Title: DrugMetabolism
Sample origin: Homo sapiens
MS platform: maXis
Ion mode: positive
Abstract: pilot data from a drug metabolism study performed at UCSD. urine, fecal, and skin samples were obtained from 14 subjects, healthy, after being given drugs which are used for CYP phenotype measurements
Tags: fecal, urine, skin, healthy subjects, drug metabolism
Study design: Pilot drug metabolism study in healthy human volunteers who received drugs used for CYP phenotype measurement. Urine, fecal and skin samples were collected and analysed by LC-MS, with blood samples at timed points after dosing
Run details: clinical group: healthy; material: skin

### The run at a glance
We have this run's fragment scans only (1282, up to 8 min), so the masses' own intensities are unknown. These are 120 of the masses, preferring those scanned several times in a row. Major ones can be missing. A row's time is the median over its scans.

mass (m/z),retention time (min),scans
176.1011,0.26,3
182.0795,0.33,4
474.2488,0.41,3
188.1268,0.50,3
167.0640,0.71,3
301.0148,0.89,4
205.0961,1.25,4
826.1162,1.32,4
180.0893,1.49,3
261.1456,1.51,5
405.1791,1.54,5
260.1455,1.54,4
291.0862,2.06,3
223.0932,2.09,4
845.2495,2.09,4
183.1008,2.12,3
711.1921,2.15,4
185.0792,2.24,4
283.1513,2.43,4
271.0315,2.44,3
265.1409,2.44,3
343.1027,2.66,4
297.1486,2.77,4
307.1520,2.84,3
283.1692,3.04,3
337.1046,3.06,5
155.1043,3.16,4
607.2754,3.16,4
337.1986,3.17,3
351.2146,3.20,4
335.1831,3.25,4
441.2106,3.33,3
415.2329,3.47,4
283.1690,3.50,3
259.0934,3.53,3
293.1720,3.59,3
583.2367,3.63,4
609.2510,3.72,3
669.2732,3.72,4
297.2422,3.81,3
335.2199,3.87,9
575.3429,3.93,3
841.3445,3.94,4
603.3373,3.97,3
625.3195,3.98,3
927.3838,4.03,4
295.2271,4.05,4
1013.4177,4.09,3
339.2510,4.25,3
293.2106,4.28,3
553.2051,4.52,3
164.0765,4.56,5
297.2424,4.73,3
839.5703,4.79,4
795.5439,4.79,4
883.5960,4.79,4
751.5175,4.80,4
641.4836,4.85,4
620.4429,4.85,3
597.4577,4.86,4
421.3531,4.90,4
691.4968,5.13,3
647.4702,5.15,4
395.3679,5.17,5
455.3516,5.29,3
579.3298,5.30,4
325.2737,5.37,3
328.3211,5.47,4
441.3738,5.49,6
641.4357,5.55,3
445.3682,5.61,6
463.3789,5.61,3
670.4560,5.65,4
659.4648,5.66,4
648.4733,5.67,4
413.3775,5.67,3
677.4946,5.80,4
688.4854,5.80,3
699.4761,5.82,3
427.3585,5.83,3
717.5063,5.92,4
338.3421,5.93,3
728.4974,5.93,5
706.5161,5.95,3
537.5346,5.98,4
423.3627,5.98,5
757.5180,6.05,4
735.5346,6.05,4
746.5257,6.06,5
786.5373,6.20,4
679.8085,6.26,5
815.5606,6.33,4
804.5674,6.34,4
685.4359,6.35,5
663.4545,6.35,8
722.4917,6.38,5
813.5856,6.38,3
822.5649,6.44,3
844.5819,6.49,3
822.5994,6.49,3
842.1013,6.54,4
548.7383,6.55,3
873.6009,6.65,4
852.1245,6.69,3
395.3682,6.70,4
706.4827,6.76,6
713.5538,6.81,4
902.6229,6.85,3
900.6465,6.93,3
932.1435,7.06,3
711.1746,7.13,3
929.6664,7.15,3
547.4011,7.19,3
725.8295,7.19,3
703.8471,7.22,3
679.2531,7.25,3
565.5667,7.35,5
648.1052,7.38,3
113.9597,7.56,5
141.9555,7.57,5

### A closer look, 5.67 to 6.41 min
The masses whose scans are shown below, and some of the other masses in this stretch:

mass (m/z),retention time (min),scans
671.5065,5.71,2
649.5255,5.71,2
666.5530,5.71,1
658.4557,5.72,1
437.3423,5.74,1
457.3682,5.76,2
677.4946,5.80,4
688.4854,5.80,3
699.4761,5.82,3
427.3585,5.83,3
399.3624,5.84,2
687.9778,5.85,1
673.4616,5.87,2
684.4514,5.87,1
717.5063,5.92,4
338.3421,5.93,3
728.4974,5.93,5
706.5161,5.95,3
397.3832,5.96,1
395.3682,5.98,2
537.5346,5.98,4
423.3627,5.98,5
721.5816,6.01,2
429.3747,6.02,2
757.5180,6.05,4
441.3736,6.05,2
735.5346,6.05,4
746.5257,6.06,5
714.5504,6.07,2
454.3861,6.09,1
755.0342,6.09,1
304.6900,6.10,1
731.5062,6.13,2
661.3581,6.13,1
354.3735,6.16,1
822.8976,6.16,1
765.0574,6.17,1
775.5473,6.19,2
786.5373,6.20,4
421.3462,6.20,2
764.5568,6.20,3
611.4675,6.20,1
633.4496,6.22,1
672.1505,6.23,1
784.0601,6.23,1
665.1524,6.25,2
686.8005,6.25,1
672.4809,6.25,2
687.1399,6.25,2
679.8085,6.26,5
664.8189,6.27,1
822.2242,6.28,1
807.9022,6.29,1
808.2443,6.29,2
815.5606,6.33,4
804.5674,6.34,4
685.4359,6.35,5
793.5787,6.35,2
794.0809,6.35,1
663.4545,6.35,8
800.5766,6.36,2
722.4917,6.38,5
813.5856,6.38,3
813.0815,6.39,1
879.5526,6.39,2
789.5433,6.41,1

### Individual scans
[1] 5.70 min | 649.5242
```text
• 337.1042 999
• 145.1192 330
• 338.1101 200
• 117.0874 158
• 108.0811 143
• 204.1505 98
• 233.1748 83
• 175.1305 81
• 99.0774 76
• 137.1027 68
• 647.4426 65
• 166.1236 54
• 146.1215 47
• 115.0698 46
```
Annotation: Fragments with one fitting formula: 166.1236 C10H16NO+, 108.0811 C7H10N+. No confident formula. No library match.

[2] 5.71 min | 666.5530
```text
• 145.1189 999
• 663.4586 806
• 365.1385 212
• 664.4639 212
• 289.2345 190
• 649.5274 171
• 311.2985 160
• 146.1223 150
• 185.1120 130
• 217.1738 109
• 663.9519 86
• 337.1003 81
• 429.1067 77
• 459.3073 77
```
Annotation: Neutral losses: NH3 to 649.5274. No confident formula. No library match.

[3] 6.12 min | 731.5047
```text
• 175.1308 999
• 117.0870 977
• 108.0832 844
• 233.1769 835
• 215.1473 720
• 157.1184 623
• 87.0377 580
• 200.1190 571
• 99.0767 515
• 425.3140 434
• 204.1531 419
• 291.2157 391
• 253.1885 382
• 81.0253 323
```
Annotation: Tentative composition C41H73NaO7P+. Another ion of the same compound would help confirm this. Some main peaks are unassigned, so the spectrum may be mixed.

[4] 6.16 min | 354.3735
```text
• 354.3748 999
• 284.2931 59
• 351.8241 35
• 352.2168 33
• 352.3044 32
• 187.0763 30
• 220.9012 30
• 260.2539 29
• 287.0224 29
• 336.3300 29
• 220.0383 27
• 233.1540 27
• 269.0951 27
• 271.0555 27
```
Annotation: Tentative composition C23H48NO+. A better scan would help confirm this.

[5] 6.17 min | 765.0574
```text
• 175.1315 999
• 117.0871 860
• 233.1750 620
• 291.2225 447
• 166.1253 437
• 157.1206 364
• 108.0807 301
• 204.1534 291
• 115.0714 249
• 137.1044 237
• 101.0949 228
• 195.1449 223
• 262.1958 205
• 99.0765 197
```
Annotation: Fragments with one fitting formula: 108.0807 C7H10N+. No confident formula. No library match.

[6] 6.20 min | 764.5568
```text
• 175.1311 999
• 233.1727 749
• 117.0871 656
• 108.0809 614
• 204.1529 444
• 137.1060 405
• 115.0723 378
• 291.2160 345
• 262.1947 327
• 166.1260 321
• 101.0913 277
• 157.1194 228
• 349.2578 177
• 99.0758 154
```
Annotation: Tentative composition C42H79NNaO9+. Another ion of the same compound would help confirm this.

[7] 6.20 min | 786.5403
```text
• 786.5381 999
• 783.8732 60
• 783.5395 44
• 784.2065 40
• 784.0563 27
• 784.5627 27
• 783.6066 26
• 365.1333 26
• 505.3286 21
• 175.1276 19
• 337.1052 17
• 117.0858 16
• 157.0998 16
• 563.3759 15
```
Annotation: Tentative composition C46H77NO7P+. Another ion of the same compound would help confirm this.

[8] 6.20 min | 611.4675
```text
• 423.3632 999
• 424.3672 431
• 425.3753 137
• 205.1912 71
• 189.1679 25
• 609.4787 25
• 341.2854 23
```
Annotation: Likely formula C39H62O5 ([M+H]+, ion C39H63O5+).
Peaks: m/z 425.3753 C30H49O+; m/z 423.3632 C30H47O+

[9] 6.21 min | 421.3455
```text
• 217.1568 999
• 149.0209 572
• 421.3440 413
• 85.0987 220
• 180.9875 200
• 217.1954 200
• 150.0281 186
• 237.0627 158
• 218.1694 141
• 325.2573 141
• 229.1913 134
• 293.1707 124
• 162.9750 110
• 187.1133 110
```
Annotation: Tentative composition C30H45O+. A better scan would help confirm this. Some main peaks are unassigned, so the spectrum may be mixed.

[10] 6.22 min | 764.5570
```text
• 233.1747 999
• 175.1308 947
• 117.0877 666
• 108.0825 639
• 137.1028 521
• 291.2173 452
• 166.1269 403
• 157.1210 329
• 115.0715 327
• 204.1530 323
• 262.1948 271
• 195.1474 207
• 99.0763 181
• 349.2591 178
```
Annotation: Tentative composition C42H79NNaO9+. Another ion of the same compound would help confirm this.

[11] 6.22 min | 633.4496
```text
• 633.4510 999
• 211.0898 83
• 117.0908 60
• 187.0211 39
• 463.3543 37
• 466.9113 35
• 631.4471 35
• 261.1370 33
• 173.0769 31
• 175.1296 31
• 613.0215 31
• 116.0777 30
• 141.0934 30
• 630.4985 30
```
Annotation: Appears at about the same time as scan 8, and the two masses fit one molecule, C39H62O5, as [M+H]+ there and [M+Na]+ here. That would make the ion C39H62NaO5+.

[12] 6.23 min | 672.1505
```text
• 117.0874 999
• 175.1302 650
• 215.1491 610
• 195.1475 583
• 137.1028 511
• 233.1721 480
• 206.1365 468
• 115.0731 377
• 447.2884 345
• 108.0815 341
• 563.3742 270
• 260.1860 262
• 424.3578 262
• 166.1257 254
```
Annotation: Fragments with one fitting formula: 108.0815 C7H10N+. No confident formula. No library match.

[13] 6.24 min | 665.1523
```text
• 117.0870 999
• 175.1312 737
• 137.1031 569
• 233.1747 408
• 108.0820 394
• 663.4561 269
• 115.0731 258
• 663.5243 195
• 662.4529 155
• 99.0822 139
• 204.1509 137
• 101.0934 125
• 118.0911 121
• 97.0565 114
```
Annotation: Fragments with one fitting formula: 108.0820 C7H10N+. No confident formula. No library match.

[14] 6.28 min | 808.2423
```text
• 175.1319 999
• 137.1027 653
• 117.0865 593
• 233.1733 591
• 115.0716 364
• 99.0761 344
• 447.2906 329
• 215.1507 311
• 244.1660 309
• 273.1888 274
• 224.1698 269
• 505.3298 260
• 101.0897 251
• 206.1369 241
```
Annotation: No confident formula. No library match.

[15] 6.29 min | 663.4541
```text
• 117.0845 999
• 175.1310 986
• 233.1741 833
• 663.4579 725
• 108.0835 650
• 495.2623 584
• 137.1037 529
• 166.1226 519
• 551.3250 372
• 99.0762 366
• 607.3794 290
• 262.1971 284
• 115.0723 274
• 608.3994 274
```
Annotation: Ion formula C42H64O4P+; adduct and structure open. A better scan would help confirm this. Some main peaks are unassigned, so the spectrum may be mixed.

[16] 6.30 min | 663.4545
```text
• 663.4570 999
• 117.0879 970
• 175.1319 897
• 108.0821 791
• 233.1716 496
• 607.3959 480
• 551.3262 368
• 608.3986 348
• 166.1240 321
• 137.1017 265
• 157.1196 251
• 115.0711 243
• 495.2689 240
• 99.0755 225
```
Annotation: Ion formula C42H64O4P+; adduct and structure open. A better scan would help confirm this. Some main peaks are unassigned, so the spectrum may be mixed.

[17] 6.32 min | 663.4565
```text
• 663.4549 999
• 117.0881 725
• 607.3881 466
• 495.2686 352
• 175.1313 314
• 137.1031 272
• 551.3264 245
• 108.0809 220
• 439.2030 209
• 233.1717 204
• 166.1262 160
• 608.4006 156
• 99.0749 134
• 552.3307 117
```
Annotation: Tentative composition C42H64O4P+. A better scan would help confirm this.

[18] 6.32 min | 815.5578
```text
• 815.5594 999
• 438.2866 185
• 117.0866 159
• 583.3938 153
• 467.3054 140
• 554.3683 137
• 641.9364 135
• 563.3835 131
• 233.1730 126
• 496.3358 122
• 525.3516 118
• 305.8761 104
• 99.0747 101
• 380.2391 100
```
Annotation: Tentative composition C46H81NaO8P+. Another ion of the same compound would help confirm this.

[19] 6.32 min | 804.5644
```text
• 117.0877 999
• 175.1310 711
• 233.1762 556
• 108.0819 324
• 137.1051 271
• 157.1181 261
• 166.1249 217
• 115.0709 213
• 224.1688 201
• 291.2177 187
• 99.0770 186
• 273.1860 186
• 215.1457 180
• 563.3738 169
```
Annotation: Tentative composition C45H79N3O7P+. Another ion of the same compound would help confirm this.
Peaks: m/z 563.3738 C28H56N2O7P+; m/z 273.1860 C18H25O2+; m/z 175.1310 C9H19O3+; m/z 137.1051 C8H13N2+; m/z 108.0819 C7H10N+

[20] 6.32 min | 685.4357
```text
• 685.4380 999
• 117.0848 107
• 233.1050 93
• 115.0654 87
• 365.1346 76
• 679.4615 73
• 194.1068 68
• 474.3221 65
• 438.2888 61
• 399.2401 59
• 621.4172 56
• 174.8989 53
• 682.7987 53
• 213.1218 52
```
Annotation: Likely formula C42H63O4P ([M+Na]+, ion C42H63NaO4P+). Another ion of the same compound would help confirm this.

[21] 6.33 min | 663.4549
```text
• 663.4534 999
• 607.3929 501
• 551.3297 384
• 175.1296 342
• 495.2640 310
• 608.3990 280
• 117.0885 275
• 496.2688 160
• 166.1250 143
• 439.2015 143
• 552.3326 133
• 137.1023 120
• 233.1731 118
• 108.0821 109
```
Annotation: Appears at about the same time as scan 20, and together they fit one molecule, C42H63O4P, as [M+Na]+ there and [M+H]+ here. [M+H]+ of C42H63O4P; best candidate, uncertain: Tris(2,4-di-tert-butylphenyl)phosphate, CC(C)(C)c1ccc(OP(=O)(Oc2ccc(C(C)(C)C)cc2C(C)(C)C)Oc2ccc(C(C)(C)C)cc2C(C)(C)C)c(C(C)(C)C)c1.
Ranked candidates for C42H63O4P [M+H]+: Tris(2,4-di-tert-butylphenyl)phosphate, CC(C)(C)c1ccc(OP(=O)(Oc2ccc(C(C)(C)C)cc2C(C)(C)C)Oc2ccc(C(C)(C)C)cc2C(C)(C)C)c(C(C)(C)C)c1, p=52%; tris(2,6-ditert-butylphenyl) phosphate, CC(C)(C)c1cccc(C(C)(C)C)c1OP(=O)(Oc1c(C(C)(C)C)cccc1C(C)(C)C)Oc1c(C(C)(C)C)cccc1C(C)(C)C, p=6%; something else, p=42%
Peaks: m/z 663.4534 precursor; m/z 607.3929 C38H56O4P+ loss of C4H8; m/z 551.3297 C34H48O4P+; m/z 495.2640 C30H40O4P+; m/z 439.2015 C26H32O4P+

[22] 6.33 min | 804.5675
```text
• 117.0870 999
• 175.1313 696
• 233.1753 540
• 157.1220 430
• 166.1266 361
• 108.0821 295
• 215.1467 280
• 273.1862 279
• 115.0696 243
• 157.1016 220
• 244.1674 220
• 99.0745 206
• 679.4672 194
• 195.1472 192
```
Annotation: Tentative composition C45H79N3O7P+. Another ion of the same compound would help confirm this.
Peaks: m/z 679.4672 C39H68O7P+; m/z 273.1862 C18H25O2+; m/z 244.1674 C16H22NO+; m/z 195.1472 C11H19N2O+; m/z 175.1313 C9H19O3+; m/z 157.1220 C9H17O2+; m/z 157.1016 C12H13+

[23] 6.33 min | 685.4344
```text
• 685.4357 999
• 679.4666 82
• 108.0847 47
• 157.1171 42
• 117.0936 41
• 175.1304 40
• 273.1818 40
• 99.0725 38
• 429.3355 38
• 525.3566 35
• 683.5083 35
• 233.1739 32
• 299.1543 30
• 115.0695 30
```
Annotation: Elutes with scan 21, and together they fit one molecule, C42H63O4P, as [M+H]+ there and [M+Na]+ here. That would make the ion C42H63NaO4P+.

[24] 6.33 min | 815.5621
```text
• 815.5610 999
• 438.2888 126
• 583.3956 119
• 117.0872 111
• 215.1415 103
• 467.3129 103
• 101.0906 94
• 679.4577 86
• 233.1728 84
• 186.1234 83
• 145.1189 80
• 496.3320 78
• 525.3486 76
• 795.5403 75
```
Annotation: Tentative composition C46H81NaO8P+. Another ion of the same compound would help confirm this.

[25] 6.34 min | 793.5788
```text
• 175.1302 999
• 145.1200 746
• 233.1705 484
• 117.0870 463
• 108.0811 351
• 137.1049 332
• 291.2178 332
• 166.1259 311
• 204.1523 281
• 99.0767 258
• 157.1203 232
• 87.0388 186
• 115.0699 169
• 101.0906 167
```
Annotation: Tentative composition C44H83NaO8P+. Another ion of the same compound would help confirm this.

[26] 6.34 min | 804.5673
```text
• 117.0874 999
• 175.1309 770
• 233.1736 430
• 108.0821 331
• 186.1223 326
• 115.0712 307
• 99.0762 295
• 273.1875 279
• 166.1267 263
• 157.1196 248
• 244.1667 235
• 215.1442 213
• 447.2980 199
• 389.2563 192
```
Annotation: Tentative composition C45H79N3O7P+. Another ion of the same compound would help confirm this.
Peaks: m/z 233.1736 C12H25O4+; m/z 215.1442 C15H19O+; m/z 186.1223 C8H16N3O2+

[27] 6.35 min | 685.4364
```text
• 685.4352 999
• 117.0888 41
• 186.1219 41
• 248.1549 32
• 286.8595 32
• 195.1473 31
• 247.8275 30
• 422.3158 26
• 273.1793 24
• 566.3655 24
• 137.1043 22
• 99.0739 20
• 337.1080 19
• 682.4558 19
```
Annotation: Comes out with scan 21, and the two masses fit one molecule, C42H63O4P, as [M+H]+ there and [M+Na]+ here. That would make the ion C42H63NaO4P+.

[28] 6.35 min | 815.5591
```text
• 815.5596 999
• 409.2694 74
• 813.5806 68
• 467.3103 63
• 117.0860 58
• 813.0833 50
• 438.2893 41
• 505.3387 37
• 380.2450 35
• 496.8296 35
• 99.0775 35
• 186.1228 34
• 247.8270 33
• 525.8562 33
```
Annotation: Tentative composition C46H81NaO8P+. Another ion of the same compound would help confirm this.

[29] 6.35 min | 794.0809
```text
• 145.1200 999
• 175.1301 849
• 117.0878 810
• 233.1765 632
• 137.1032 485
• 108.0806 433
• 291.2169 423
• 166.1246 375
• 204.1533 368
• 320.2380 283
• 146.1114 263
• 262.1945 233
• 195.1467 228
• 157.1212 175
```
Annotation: Fragments with one fitting formula: 108.0806 C7H10N+. No confident formula. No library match.

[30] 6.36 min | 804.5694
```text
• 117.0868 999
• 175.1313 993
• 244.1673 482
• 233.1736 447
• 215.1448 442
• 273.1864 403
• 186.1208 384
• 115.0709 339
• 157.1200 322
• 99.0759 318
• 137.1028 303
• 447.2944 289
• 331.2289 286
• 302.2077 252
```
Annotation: Tentative composition C45H79N3O7P+. Another ion of the same compound would help confirm this.
Peaks: m/z 447.2944 C22H44N2O5P+; m/z 273.1864 C18H25O2+; m/z 244.1673 C16H22NO+; m/z 233.1736 C12H25O4+; m/z 175.1313 C9H19O3+

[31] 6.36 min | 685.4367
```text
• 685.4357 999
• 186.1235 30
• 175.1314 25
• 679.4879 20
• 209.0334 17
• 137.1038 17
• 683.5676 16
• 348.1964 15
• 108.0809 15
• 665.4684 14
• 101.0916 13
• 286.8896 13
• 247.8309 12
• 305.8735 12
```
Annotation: Elutes with scan 21, and together they fit one molecule, C42H63O4P, as [M+H]+ there and [M+Na]+ here. That would make the ion C42H63NaO4P+.

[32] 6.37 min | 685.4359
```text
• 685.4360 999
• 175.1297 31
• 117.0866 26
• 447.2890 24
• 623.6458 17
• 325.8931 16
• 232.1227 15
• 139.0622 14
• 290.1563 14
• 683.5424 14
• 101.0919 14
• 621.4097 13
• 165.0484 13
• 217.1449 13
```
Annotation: Elutes with scan 21, and together they fit one molecule, C42H63O4P, as [M+H]+ there and [M+Na]+ here. So this ion is probably C42H63NaO4P+.

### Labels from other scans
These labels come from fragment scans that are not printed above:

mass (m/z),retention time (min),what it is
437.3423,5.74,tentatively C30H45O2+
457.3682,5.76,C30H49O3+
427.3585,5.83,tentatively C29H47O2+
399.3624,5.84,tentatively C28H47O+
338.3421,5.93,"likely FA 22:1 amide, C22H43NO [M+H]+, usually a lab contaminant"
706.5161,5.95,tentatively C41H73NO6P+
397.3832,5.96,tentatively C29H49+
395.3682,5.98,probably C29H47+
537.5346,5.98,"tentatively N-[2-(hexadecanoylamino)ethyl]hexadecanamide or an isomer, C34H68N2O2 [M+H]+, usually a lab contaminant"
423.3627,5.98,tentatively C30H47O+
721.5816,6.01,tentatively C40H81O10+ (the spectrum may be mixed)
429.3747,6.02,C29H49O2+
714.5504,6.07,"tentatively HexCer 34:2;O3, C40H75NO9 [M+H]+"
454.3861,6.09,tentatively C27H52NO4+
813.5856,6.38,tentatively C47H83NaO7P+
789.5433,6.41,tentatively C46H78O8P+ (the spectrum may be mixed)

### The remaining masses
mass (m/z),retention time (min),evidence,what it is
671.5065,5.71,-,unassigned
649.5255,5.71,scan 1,unassigned
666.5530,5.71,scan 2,unassigned
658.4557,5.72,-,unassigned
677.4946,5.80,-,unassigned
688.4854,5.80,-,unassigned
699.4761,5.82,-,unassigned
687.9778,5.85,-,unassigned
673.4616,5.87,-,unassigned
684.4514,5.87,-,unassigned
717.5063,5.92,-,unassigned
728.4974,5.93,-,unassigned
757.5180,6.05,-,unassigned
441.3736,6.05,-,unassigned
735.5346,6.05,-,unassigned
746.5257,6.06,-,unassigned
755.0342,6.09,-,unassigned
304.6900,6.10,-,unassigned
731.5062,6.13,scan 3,tentatively C41H73NaO7P+ (the spectrum may be mixed)
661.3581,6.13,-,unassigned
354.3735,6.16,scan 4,tentatively C23H48NO+
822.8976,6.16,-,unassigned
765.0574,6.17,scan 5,unassigned
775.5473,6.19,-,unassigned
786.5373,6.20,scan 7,tentatively C46H77NO7P+
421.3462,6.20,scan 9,tentatively C30H45O+ (the spectrum may be mixed)
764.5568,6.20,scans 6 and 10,tentatively C42H79NNaO9+
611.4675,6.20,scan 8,probably C39H62O5 [M+H]+
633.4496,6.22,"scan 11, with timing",probably [M+Na]+ of the molecule that gives 611.4675 (C39H62O5)
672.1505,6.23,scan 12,unassigned
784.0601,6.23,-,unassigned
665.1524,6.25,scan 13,unassigned
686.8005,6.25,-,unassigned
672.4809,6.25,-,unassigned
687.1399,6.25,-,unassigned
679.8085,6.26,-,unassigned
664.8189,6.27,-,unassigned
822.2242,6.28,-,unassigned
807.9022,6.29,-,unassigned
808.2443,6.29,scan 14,unassigned
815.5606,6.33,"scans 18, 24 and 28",tentatively C46H81NaO8P+
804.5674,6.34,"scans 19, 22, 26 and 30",tentatively C45H79N3O7P+
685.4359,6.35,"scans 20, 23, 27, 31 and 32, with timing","probably [M+Na]+ of the molecule that gives 663.4545 (tentatively Tris(2,4-di-tert-butylphenyl)phosphate), usually a lab contaminant"
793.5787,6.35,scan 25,tentatively C44H83NaO8P+
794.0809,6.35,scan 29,unassigned
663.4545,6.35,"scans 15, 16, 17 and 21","tentatively Tris(2,4-di-tert-butylphenyl)phosphate, C42H63O4P [M+H]+, usually a lab contaminant"
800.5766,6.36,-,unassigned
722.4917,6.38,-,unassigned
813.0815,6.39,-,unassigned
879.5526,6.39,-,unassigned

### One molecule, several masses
- At 6.20 min, 2 masses probably come from one molecule, C39H62O5: 611.4675 [M+H]+ and 633.4496 [M+Na]+.
- At 6.35 min, 2 masses probably come from one molecule, tentatively Tris(2,4-di-tert-butylphenyl)phosphate (C42H63O4P), usually a lab contaminant: 663.4545 [M+H]+ and 685.4359 [M+Na]+.